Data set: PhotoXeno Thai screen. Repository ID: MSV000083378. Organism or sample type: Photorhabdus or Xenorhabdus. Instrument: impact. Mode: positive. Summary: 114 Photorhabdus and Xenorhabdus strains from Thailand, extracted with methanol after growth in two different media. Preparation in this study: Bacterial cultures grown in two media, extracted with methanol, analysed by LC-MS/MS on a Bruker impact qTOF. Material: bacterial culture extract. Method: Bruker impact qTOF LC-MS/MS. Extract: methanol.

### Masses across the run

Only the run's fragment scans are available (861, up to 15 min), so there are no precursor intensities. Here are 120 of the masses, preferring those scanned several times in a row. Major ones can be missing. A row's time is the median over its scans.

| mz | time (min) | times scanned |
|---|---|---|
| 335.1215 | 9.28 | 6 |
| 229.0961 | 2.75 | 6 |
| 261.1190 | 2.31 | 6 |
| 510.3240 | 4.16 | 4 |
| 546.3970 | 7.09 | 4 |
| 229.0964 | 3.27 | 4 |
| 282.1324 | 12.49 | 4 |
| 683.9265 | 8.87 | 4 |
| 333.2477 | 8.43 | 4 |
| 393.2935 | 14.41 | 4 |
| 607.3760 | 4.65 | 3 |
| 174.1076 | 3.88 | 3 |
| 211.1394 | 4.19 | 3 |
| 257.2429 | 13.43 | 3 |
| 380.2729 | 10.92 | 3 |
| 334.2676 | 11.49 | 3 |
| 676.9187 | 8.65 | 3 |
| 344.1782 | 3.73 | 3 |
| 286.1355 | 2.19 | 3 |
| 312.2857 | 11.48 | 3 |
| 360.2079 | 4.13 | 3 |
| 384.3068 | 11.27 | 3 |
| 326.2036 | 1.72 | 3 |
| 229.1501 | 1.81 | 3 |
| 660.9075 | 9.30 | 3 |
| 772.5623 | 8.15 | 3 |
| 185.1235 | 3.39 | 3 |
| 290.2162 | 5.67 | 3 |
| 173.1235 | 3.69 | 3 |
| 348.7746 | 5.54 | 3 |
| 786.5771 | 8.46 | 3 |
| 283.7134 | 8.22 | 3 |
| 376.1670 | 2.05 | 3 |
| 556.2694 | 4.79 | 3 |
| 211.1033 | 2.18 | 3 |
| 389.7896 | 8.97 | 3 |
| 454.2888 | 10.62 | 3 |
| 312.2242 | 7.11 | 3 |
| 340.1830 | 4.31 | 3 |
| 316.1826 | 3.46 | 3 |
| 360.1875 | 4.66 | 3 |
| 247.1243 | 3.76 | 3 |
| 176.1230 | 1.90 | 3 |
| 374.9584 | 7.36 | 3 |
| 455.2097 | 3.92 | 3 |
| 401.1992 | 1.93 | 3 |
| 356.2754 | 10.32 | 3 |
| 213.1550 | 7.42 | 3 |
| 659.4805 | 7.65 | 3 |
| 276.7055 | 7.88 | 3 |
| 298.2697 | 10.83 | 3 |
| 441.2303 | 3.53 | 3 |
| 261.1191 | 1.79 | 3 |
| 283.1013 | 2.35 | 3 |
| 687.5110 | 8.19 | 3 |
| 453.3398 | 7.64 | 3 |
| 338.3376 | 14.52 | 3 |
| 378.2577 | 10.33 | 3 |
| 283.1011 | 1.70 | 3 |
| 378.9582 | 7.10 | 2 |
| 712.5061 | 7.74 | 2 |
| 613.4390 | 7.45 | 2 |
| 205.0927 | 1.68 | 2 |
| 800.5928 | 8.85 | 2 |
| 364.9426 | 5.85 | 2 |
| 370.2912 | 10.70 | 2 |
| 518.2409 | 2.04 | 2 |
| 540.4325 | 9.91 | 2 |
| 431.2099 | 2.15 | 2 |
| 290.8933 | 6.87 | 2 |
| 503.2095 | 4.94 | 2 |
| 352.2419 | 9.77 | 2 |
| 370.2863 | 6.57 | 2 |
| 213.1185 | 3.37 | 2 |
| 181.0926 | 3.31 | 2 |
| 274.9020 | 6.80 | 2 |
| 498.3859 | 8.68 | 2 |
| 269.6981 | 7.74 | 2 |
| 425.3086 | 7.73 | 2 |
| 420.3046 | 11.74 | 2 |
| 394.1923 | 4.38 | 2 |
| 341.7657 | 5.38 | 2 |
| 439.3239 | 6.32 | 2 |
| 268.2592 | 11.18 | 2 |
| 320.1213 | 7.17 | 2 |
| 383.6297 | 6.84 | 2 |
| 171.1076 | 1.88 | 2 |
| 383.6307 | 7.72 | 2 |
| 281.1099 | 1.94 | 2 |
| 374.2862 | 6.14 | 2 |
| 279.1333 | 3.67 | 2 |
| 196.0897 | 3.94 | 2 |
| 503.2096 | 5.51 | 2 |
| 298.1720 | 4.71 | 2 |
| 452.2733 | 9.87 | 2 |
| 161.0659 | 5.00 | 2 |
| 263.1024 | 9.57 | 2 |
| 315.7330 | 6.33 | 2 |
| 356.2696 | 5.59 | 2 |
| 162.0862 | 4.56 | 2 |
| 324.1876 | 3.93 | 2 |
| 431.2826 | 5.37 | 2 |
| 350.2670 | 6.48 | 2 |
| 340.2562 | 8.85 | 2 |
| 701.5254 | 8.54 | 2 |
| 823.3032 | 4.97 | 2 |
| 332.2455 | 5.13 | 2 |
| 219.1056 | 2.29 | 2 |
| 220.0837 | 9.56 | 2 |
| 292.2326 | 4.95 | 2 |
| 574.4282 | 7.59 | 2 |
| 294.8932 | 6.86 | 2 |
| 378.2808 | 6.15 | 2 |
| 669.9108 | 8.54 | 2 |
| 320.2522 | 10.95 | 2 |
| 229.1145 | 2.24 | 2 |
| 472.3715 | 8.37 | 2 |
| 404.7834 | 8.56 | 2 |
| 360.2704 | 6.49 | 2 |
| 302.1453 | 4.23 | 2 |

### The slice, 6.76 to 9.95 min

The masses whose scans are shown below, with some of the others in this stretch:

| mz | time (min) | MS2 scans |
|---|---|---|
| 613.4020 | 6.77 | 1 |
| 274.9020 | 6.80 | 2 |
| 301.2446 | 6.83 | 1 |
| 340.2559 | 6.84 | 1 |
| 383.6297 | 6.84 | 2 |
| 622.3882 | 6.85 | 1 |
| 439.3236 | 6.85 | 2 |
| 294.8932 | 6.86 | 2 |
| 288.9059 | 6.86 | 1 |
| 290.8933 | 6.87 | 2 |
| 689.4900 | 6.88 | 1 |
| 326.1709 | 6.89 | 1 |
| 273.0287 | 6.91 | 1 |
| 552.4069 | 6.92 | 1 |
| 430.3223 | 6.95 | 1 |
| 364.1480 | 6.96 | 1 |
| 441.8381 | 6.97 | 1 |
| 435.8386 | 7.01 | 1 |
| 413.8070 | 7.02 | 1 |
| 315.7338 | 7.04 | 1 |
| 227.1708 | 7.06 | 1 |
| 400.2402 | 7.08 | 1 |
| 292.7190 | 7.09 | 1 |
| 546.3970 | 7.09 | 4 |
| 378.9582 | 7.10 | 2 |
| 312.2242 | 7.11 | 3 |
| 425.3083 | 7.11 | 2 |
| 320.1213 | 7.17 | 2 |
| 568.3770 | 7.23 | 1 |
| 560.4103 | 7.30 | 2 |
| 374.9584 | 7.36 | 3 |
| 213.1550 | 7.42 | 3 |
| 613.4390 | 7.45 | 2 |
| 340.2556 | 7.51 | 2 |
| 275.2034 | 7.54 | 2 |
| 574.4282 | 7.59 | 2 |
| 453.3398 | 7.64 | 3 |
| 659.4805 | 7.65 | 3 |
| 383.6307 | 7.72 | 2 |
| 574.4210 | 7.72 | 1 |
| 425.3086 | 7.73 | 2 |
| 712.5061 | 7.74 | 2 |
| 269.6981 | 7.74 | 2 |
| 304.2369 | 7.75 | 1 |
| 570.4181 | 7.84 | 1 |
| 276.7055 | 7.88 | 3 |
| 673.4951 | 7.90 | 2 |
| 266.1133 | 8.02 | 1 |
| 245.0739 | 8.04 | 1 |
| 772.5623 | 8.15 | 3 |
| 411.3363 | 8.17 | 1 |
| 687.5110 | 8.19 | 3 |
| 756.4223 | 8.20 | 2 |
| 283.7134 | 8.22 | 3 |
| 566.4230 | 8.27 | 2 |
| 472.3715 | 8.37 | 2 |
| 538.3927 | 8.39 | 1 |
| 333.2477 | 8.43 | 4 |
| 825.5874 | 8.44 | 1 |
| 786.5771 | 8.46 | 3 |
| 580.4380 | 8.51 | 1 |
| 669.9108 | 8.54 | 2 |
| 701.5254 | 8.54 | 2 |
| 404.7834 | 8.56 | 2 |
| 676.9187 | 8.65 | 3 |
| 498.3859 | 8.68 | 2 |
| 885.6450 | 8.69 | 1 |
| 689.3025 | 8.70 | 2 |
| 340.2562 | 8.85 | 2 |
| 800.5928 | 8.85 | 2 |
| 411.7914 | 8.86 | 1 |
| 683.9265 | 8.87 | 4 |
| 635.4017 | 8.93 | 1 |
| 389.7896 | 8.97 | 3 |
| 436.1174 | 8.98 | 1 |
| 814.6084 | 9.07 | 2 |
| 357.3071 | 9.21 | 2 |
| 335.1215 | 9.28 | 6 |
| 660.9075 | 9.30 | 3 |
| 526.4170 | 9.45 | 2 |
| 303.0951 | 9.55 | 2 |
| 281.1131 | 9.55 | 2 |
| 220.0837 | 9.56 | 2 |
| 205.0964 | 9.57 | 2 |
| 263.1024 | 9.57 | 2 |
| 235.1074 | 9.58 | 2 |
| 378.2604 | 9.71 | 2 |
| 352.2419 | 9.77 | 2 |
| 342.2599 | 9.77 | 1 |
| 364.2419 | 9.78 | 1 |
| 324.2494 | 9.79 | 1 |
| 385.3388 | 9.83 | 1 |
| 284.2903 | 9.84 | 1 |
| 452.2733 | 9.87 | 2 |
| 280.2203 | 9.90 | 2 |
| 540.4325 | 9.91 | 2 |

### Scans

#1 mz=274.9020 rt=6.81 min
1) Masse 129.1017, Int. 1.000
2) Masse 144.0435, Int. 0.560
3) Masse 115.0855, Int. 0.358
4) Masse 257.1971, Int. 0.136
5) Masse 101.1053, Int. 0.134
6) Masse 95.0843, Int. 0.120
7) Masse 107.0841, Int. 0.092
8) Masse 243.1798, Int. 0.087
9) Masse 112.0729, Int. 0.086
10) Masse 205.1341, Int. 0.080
Unknown.

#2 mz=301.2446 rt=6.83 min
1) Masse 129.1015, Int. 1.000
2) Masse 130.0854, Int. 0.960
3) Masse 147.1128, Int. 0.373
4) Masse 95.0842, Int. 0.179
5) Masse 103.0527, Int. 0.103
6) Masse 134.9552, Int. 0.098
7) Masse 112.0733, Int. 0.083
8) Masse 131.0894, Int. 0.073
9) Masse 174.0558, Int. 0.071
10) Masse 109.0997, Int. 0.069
[M+H]+ of C16H32N2O3; best candidate, uncertain: Lys-C10:0, CCCCCCCCCC(=O)NC(CCCCN)C(=O)O. A better scan would help confirm this.
Candidates for C16H32N2O3 [M+H]+, with the chance of each: Lys-C10:0, CCCCCCCCCC(=O)NC(CCCCN)C(=O)O 54%; none of these 46%
Peaks: 95.0842 C7H11+; 103.0527 C8H7+; 109.0997 C8H13+; 112.0733 C6H10NO+; 130.0854 C6H12NO2+; 147.1128 C6H15N2O2+

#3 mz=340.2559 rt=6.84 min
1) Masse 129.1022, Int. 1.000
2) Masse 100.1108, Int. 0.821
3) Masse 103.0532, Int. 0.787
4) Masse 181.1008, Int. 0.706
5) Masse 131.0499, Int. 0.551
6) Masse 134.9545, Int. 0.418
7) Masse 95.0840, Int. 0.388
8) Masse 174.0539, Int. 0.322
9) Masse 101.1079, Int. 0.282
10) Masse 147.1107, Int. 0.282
Fragments with one fitting formula: 147.1107 C6H15N2O2+, 101.1079 C5H13N2+, 100.1108 C6H14N+. Candidate ion formulas, none certain: C18H34N3O3+, score 0.27.

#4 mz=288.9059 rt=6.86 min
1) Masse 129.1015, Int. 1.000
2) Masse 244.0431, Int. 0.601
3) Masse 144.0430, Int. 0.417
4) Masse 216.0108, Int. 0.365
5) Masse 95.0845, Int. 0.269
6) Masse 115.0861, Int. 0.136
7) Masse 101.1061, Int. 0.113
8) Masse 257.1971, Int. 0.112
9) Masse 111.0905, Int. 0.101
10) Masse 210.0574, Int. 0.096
Not annotated.

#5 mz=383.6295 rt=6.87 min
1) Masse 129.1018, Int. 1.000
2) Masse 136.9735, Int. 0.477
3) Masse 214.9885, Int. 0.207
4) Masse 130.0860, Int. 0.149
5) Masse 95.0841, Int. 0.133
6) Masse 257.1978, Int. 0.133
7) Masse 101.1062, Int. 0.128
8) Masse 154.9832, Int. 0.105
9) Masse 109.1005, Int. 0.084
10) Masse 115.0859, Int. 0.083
Fragments with one fitting formula: 115.0859 C5H11N2O+, 101.1062 C5H13N2+.

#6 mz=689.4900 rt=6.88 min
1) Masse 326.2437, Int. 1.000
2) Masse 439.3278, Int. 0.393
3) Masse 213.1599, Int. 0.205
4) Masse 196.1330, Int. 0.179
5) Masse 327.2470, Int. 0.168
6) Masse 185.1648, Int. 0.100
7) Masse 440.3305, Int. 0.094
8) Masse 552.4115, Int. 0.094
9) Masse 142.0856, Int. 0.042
Likely formula C37H64N6O6 ([M+H]+, ion C37H65N6O6+).
Candidates for C37H64N6O6 [M+H]+, with the chance of each: CNC(C(=O)NC(C(=O)N(C)C(C(=O)N(C)C(C(=O)N(C)C(C(=O)NCCc1ccc(O)cc1)C(C)C)C(C)C)C(C)C)C(C)C)C(C)C 8%; CNC(C(=O)NC(C(=O)N(C)C(C(=O)N(C)C(C(=O)N(C)C(C(=O)NCC(O)c1ccccc1)C(C)C)C(C)C)C(C)C)C(C)C)C(C)C 7%; CNC(C(=O)NC(C(=O)N(C)C(C(=O)N(C)C(C(=O)N(C)C(C(=O)NCCc1ccccc1O)C(C)C)C(C)C)C(C)C)C(C)C)C(C)C (in silico) 5%; CNC(C(=O)NC(C(=O)N(C)C(C(=O)N(C)C(C(=O)N(C)C(C(=O)NCCc1cccc(O)c1)C(C)C)C(C)C)C(C)C)C(C)C)C(C)C (in silico) 3%; none of these 77%
Peaks: 142.0856 C7H12NO2+; 185.1648 C10H21N2O+; 196.1330 C11H18NO2+; 213.1599 C11H21N2O2+

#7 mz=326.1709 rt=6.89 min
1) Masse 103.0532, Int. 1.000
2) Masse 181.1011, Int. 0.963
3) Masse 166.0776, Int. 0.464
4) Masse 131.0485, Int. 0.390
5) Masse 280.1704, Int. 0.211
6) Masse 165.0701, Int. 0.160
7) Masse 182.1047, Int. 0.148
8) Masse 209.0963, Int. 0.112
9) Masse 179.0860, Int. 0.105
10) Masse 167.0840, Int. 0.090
Reads as calcium adduct ion (CaC14H31O4Na+).

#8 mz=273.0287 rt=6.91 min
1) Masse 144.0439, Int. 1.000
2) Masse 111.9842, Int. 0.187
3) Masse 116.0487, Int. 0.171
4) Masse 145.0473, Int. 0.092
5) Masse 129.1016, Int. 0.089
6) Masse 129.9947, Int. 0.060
Likely Indolokine A5, O=C(O)c1csc(C(=O)c2c[nH]c3ccccc23)n1 (C13H8N2O3S, [M+H]+). Likely class: Indoles and derivatives.
Candidates for C13H8N2O3S [M+H]+, with the chance of each: Indolokine A5, O=C(O)c1csc(C(=O)c2c[nH]c3ccccc23)n1 73%; 1H-indole-3-carbonyl 1,3-thiazole-4-carboxylate, O=C(OC(=O)c1c[nH]c2ccccc12)c1cscn1 3%; none of these 24%
Peaks: 111.9842 C4H2NOS+; 116.0487 C8H6N+ (piece *c1c[nH]c2ccccc12); 129.9947 C4H4NO2S+ (piece *c1nc(C(=O)O)cs1); 144.0439 C9H6NO+ (piece *C(=O)c1c[nH]c2ccccc12)

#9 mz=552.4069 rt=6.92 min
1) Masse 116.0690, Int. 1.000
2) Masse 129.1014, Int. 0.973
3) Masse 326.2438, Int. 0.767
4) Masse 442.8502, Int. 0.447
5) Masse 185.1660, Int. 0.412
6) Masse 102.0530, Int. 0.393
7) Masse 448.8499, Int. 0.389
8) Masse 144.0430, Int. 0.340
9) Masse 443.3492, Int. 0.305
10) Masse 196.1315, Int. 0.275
Fragments with one fitting formula: 116.0690 C5H10NO2+, 102.0530 C4H8NO2+.

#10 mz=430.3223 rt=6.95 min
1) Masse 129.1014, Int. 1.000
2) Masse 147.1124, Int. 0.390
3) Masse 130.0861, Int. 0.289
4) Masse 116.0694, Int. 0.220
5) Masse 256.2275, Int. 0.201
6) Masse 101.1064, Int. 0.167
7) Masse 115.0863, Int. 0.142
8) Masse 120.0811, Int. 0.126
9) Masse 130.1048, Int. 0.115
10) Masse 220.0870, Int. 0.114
Fragments with one fitting formula: 116.0694 C5H10NO2+, 115.0863 C5H11N2O+, 101.1064 C5H13N2+. Candidate ion formulas, none certain: C22H44N3O5+, score 0.08.

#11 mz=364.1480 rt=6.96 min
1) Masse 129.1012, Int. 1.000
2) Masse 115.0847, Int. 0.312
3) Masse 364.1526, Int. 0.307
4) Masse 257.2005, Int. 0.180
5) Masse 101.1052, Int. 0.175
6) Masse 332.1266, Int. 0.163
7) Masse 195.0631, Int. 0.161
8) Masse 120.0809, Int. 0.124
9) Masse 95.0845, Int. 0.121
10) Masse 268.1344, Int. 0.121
Fragments with one fitting formula: 115.0847 C5H11N2O+, 101.1052 C5H13N2+.

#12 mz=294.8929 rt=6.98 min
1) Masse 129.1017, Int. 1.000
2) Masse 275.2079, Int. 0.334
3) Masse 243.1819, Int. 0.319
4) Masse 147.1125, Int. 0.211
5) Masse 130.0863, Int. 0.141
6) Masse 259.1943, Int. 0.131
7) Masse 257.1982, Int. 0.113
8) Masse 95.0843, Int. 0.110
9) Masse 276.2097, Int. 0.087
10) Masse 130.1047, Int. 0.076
No annotation.

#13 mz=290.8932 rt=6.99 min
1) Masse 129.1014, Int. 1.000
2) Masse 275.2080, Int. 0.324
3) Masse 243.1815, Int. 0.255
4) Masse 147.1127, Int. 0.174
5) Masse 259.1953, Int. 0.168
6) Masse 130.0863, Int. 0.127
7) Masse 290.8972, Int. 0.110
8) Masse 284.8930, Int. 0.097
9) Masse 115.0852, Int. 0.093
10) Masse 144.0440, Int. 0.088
No confident match or formula.

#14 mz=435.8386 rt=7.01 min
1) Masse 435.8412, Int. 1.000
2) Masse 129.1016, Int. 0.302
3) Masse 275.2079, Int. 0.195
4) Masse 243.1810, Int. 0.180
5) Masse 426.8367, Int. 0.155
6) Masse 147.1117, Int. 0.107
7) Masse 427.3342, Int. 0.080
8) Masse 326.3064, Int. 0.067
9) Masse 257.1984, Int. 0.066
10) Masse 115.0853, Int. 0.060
Fragments with one fitting formula: 115.0853 C5H11N2O+.

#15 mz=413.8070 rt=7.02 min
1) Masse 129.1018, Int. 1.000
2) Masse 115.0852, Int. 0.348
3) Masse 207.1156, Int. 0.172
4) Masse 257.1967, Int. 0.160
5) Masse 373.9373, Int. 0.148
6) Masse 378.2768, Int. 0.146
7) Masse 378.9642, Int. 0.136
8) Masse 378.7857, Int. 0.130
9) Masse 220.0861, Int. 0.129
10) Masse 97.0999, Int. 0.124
Fragments with one fitting formula: 115.0852 C5H11N2O+, 97.0999 C7H13+.

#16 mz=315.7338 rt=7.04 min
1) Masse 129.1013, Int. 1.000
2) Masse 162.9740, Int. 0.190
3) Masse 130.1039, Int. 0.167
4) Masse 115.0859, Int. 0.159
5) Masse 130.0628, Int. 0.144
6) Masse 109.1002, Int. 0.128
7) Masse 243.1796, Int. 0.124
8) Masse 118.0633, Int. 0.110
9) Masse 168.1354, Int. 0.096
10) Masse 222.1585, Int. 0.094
Fragments with one fitting formula: 115.0859 C5H11N2O+.

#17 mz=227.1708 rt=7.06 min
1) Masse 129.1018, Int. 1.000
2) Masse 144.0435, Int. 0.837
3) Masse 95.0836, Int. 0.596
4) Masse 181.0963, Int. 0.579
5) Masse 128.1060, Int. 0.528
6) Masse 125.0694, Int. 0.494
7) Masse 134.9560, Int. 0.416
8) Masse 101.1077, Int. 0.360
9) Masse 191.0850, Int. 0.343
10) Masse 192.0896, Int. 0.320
Fragments with one fitting formula: 101.1077 C5H13N2+.

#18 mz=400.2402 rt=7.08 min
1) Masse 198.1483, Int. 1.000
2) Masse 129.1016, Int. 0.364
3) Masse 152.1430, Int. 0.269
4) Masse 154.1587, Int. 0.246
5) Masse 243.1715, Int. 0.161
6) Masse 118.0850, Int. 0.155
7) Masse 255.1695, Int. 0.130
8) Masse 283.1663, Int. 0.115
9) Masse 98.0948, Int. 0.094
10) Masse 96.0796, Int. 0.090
Fragments with one fitting formula: 154.1587 C10H20N+, 152.1430 C10H18N+, 118.0850 C5H12NO2+, 98.0948 C6H12N+. Candidate ion formulas, none certain: C19H34N3O6+, score 0.13.

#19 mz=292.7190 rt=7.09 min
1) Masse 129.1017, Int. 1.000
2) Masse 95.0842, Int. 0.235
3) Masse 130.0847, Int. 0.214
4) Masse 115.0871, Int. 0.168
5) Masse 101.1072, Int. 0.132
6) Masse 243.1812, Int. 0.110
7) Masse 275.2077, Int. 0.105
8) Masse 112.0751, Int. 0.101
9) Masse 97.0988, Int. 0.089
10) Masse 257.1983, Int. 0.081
Unassigned.

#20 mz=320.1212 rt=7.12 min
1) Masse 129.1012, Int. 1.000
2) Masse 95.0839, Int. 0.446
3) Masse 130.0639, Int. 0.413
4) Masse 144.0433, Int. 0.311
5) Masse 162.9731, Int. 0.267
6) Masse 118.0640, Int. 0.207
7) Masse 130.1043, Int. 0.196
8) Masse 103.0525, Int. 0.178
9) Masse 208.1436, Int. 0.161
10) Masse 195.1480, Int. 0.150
Tentative composition C15H18N3O5+. This spectrum alone may not be enough to confirm it.
Peaks: 95.0839 C7H11+; 103.0525 C8H7+; 118.0640 C8H8N+; 130.0639 C9H8N+; 144.0433 C9H6NO+

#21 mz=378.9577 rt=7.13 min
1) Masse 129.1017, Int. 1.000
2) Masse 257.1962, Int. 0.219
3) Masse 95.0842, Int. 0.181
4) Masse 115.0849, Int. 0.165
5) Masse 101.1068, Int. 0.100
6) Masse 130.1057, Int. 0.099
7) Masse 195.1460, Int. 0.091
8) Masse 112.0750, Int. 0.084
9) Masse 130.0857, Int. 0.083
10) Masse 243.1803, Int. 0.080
Fragments with one fitting formula: 115.0849 C5H11N2O+, 101.1068 C5H13N2+.

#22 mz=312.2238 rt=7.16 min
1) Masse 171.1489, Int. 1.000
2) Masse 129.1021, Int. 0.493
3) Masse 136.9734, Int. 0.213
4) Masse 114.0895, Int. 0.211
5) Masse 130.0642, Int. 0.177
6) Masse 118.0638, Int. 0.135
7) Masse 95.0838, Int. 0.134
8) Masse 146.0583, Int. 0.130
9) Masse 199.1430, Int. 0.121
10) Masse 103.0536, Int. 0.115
Not annotated.

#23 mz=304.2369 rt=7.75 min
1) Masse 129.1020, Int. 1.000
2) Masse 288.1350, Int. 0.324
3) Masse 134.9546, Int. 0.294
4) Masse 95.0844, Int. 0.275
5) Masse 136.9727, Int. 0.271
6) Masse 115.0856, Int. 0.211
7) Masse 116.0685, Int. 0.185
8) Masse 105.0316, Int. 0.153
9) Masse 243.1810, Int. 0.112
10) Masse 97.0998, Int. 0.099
Fragments with one fitting formula: 115.0856 C5H11N2O+, 97.0998 C7H13+.

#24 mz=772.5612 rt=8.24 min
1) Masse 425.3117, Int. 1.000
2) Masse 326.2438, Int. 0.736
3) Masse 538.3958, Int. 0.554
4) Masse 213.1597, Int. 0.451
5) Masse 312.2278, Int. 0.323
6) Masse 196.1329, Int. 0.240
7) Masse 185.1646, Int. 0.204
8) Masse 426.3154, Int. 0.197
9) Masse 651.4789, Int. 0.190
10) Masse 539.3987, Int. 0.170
Tentatively CNC(C(=O)NC(C(=O)N(C)C(C(=O)NC(C(=O)N(C)C(C(=O)N(C)C(C(=O)NCCc1ccccc1)C(C)C)C(C)C)C(C)C)C(C)C)C(C)C)C(C)C or a related isomer (C42H73N7O6, [M+H]+). Likely class: Carboxylic acids and derivatives.
Candidates for C42H73N7O6 [M+H]+, with the chance of each: CNC(C(=O)NC(C(=O)N(C)C(C(=O)NC(C(=O)N(C)C(C(=O)N(C)C(C(=O)NCCc1ccccc1)C(C)C)C(C)C)C(C)C)C(C)C)C(C)C)C(C)C 15%; CC(C)C(N)C(=O)N(C)C(C(=O)NC(C(=O)N(C)C(C(=O)N(C)C(C(=O)N(C)C(C(=O)NCCc1ccccc1)C(C)C)C(C)C)C(C)C)C(C)C)C(C)C (in silico) 5%; none of these 80%
Peaks: 185.1646 C10H21N2O+; 196.1329 C11H18NO2+; 213.1597 C11H21N2O2+

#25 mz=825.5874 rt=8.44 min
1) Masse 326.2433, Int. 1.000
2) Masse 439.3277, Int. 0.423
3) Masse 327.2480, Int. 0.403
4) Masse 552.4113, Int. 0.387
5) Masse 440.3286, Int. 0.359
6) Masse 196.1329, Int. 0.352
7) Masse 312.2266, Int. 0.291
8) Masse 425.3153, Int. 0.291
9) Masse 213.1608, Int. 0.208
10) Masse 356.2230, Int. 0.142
Unassigned.

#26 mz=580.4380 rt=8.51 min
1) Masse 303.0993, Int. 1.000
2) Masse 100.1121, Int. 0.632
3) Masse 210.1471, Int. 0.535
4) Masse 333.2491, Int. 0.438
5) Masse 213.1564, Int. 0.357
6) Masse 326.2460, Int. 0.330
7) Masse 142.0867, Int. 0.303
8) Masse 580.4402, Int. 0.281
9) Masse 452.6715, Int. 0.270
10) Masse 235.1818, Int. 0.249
Fragments with one fitting formula: 100.1121 C6H14N+.

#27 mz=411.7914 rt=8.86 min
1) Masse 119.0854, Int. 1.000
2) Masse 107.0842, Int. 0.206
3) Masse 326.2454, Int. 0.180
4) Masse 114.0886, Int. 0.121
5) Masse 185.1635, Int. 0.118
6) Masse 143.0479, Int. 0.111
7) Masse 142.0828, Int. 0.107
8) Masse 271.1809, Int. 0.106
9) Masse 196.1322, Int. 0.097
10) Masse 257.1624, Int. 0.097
Unknown.

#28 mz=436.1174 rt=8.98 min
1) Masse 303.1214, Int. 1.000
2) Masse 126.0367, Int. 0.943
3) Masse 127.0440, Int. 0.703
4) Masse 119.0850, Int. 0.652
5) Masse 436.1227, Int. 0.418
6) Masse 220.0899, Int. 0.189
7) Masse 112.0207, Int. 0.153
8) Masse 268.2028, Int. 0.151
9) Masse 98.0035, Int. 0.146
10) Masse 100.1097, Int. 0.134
Fragments with one fitting formula: 100.1097 C6H14N+.

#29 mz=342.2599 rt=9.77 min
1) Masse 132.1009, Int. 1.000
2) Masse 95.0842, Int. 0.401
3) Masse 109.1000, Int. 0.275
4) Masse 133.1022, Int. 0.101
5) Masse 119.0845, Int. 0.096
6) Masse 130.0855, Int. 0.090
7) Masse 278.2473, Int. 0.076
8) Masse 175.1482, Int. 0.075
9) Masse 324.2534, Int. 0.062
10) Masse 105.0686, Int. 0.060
Tentative composition C19H36NO4+.
Peaks: 95.0842 C7H11+; 105.0686 C8H9+; 109.1000 C8H13+; 119.0845 C9H11+; 130.0855 C6H12NO2+; 132.1009 C6H14NO2+; 175.1482 C13H19+; 278.2473 C18H32NO+ loss of CH2O2 + H2O; 324.2534 C19H34NO3+ loss of H2O

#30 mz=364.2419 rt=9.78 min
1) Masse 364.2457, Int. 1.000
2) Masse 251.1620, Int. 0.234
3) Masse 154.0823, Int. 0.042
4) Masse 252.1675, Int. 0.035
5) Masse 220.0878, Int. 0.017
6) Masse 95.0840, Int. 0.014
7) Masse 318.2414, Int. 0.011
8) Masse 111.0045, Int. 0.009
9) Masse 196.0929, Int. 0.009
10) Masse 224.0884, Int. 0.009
Tentative composition C19H35NNaO4+.
Peaks: 154.0823 C6H13NNaO2+; 318.2414 C18H33NNaO2+ loss of CH2O2; 364.2457 precursor

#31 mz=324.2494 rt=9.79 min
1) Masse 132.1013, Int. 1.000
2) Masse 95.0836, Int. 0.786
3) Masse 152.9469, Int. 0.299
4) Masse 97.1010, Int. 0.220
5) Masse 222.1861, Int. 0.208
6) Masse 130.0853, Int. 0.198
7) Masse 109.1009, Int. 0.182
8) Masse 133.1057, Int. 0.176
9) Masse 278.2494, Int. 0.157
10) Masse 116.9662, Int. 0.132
Tentative composition C19H34NO3+.
Peaks: 95.0836 C7H11+; 97.1010 C7H13+; 109.1009 C8H13+; 130.0853 C6H12NO2+; 132.1013 C6H14NO2+; 222.1861 C14H24NO+; 278.2494 C18H32NO+ loss of CH2O2

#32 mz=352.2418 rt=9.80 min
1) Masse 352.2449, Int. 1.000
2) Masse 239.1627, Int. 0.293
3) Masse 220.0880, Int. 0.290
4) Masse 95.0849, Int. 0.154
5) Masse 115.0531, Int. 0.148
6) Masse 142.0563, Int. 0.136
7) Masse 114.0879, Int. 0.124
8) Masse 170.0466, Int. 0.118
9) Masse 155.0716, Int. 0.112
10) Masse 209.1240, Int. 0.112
Composition C18H35NNaO4+; not identified further. Another ion of the same compound would help confirm this.

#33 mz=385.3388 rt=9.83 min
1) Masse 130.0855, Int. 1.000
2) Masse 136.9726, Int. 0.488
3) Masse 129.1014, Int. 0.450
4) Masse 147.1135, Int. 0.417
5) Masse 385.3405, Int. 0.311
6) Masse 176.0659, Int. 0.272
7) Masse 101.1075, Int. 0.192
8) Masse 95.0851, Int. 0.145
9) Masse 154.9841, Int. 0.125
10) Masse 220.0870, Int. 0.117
Tentative composition C22H45N2O3+.
Candidates for C22H44N2O3 [M+H]+, with the chance of each: 2-amino-6-(hexadecanoylamino)hexanoic acid, CCCCCCCCCCCCCCCC(=O)NCCCCC(N)C(=O)O 20%; Lys-C16:0, CCCCCCCCCCCCCCCC(=O)NC(CCCCN)C(=O)O 7%; none of these 73%
Peaks: 95.0851 C7H11+; 101.1075 C5H13N2+; 130.0855 C6H12NO2+; 147.1135 C6H15N2O2+; 385.3405 precursor

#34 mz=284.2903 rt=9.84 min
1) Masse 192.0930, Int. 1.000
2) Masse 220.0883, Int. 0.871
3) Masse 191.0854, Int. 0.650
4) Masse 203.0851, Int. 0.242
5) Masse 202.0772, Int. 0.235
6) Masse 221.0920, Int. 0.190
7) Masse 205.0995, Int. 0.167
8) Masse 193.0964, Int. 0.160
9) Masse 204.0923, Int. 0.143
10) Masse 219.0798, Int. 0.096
Tentative composition C18H38NO+. A better scan would help confirm this. Much of the strong signal is not assigned to this ion.

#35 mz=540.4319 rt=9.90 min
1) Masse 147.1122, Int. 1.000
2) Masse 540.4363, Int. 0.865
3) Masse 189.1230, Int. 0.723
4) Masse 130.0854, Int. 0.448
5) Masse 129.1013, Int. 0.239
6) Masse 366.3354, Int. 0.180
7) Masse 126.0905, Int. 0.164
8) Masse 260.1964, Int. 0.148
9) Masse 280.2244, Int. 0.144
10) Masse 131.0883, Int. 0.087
Likely formula C30H57N3O5 ([M+H]+, ion C30H58N3O5+).
Peaks: 126.0905 C7H12NO+; 130.0854 C6H12NO2+; 147.1122 C6H15N2O2+; 189.1230 C8H17N2O3+; 366.3354 C23H44NO2+; 540.4363 precursor

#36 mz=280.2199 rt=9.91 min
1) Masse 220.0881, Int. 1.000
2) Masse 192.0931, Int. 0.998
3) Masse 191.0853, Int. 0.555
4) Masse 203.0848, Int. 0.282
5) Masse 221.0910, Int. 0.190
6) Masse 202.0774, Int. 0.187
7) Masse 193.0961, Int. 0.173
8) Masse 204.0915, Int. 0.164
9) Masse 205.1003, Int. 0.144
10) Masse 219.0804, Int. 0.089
Tentative composition C15H31NNaO2+. Another ion of the same compound would help confirm this. Much of the strong signal is not assigned to this ion.

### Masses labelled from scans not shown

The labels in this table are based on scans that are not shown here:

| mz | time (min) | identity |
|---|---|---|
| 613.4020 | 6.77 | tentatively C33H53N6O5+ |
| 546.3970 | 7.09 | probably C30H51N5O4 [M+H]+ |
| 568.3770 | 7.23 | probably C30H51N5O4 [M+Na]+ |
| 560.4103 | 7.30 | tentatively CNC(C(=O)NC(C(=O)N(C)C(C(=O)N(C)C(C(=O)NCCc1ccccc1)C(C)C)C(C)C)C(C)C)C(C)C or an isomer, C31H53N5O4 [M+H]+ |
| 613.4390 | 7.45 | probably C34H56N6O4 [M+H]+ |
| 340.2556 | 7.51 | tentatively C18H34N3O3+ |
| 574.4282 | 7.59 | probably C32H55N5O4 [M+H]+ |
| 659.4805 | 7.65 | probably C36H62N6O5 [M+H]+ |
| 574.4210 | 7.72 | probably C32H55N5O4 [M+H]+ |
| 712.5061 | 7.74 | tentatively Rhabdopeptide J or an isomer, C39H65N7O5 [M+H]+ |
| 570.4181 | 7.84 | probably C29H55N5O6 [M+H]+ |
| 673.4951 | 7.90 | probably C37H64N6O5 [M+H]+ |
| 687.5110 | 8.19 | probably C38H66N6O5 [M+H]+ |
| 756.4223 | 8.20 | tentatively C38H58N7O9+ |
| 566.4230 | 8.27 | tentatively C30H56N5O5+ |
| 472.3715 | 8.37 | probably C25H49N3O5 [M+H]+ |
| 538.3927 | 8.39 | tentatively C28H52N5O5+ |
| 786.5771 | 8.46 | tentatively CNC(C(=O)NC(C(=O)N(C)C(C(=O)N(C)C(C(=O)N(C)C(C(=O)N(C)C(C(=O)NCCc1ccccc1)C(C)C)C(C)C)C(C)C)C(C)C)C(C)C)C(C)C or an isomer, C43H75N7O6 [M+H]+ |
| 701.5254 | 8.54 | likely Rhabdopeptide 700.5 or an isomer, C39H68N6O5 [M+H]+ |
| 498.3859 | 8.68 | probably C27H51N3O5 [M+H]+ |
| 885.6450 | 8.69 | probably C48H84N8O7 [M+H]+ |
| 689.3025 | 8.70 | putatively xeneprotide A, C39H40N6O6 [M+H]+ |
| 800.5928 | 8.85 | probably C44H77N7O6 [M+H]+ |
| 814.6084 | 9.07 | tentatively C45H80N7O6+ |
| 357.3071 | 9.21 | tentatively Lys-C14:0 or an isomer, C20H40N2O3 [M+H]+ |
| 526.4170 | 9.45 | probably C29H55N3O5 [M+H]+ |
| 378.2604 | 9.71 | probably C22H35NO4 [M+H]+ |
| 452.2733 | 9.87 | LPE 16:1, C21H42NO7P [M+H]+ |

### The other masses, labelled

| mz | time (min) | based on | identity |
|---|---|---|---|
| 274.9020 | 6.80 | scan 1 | unlabelled |
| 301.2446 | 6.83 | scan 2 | tentatively Lys-C10:0, C16H32N2O3 [M+H]+ |
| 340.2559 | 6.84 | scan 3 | unlabelled |
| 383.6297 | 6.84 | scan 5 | unlabelled |
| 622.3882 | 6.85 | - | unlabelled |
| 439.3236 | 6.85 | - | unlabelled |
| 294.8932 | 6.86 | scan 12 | unlabelled |
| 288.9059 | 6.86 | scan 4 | unlabelled |
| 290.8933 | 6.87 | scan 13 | unlabelled |
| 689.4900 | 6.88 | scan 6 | probably C37H64N6O6 [M+H]+ |
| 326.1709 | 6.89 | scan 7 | probably a calcium adduct ion |
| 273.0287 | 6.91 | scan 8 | likely Indolokine A5, C13H8N2O3S [M+H]+ |
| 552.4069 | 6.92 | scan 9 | unlabelled |
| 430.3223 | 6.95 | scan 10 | unlabelled |
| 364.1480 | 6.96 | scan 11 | unlabelled |
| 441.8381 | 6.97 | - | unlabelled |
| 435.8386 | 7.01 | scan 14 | unlabelled |
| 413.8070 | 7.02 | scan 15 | unlabelled |
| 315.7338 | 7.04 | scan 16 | unlabelled |
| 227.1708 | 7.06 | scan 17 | unlabelled |
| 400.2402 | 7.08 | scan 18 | unlabelled |
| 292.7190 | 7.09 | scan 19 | unlabelled |
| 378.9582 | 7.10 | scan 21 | unlabelled |
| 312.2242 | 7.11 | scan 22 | unlabelled |
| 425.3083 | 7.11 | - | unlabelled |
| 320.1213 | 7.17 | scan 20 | tentatively C15H18N3O5+ |
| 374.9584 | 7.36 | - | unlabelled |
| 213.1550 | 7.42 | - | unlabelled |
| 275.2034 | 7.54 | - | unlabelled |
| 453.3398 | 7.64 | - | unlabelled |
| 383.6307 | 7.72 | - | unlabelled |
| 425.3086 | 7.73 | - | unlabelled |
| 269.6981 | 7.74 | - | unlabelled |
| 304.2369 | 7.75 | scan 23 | unlabelled |
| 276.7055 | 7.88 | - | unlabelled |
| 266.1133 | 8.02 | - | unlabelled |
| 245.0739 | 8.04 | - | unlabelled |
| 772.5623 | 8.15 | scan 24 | tentatively CNC(C(=O)NC(C(=O)N(C)C(C(=O)NC(C(=O)N(C)C(C(=O)N(C)C(C(=O)NCCc1ccccc1)C(C)C)C(C)C)C(C)C)C(C)C)C(C)C)C(C)C or an isomer, C42H73N7O6 [M+H]+ |
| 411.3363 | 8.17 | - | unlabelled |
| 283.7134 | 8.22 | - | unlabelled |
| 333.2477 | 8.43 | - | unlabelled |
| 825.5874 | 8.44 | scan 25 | unlabelled |
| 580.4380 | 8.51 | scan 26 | unlabelled |
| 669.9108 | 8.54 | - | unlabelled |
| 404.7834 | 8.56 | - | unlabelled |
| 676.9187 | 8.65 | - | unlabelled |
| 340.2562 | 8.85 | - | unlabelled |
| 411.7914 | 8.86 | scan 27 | unlabelled |
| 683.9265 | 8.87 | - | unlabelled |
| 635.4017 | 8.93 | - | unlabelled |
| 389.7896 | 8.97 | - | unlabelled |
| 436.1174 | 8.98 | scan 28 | unlabelled |
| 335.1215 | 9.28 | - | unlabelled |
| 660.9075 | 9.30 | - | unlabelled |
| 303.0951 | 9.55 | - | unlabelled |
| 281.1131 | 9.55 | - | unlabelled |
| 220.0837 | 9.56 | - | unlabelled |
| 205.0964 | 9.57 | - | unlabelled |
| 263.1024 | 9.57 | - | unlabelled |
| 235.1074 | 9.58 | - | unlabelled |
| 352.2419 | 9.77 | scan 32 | probably C18H35NNaO4+ |
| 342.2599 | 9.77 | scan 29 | tentatively C19H36NO4+ |
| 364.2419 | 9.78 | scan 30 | tentatively C19H35NNaO4+ |
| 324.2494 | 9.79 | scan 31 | tentatively C19H34NO3+ |
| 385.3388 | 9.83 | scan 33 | tentatively C22H45N2O3+ |
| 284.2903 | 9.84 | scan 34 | tentatively C18H38NO+ (the spectrum may be mixed) |
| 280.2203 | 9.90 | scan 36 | tentatively C15H31NNaO2+ (the spectrum may be mixed) |
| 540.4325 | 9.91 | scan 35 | probably C30H57N3O5 [M+H]+ |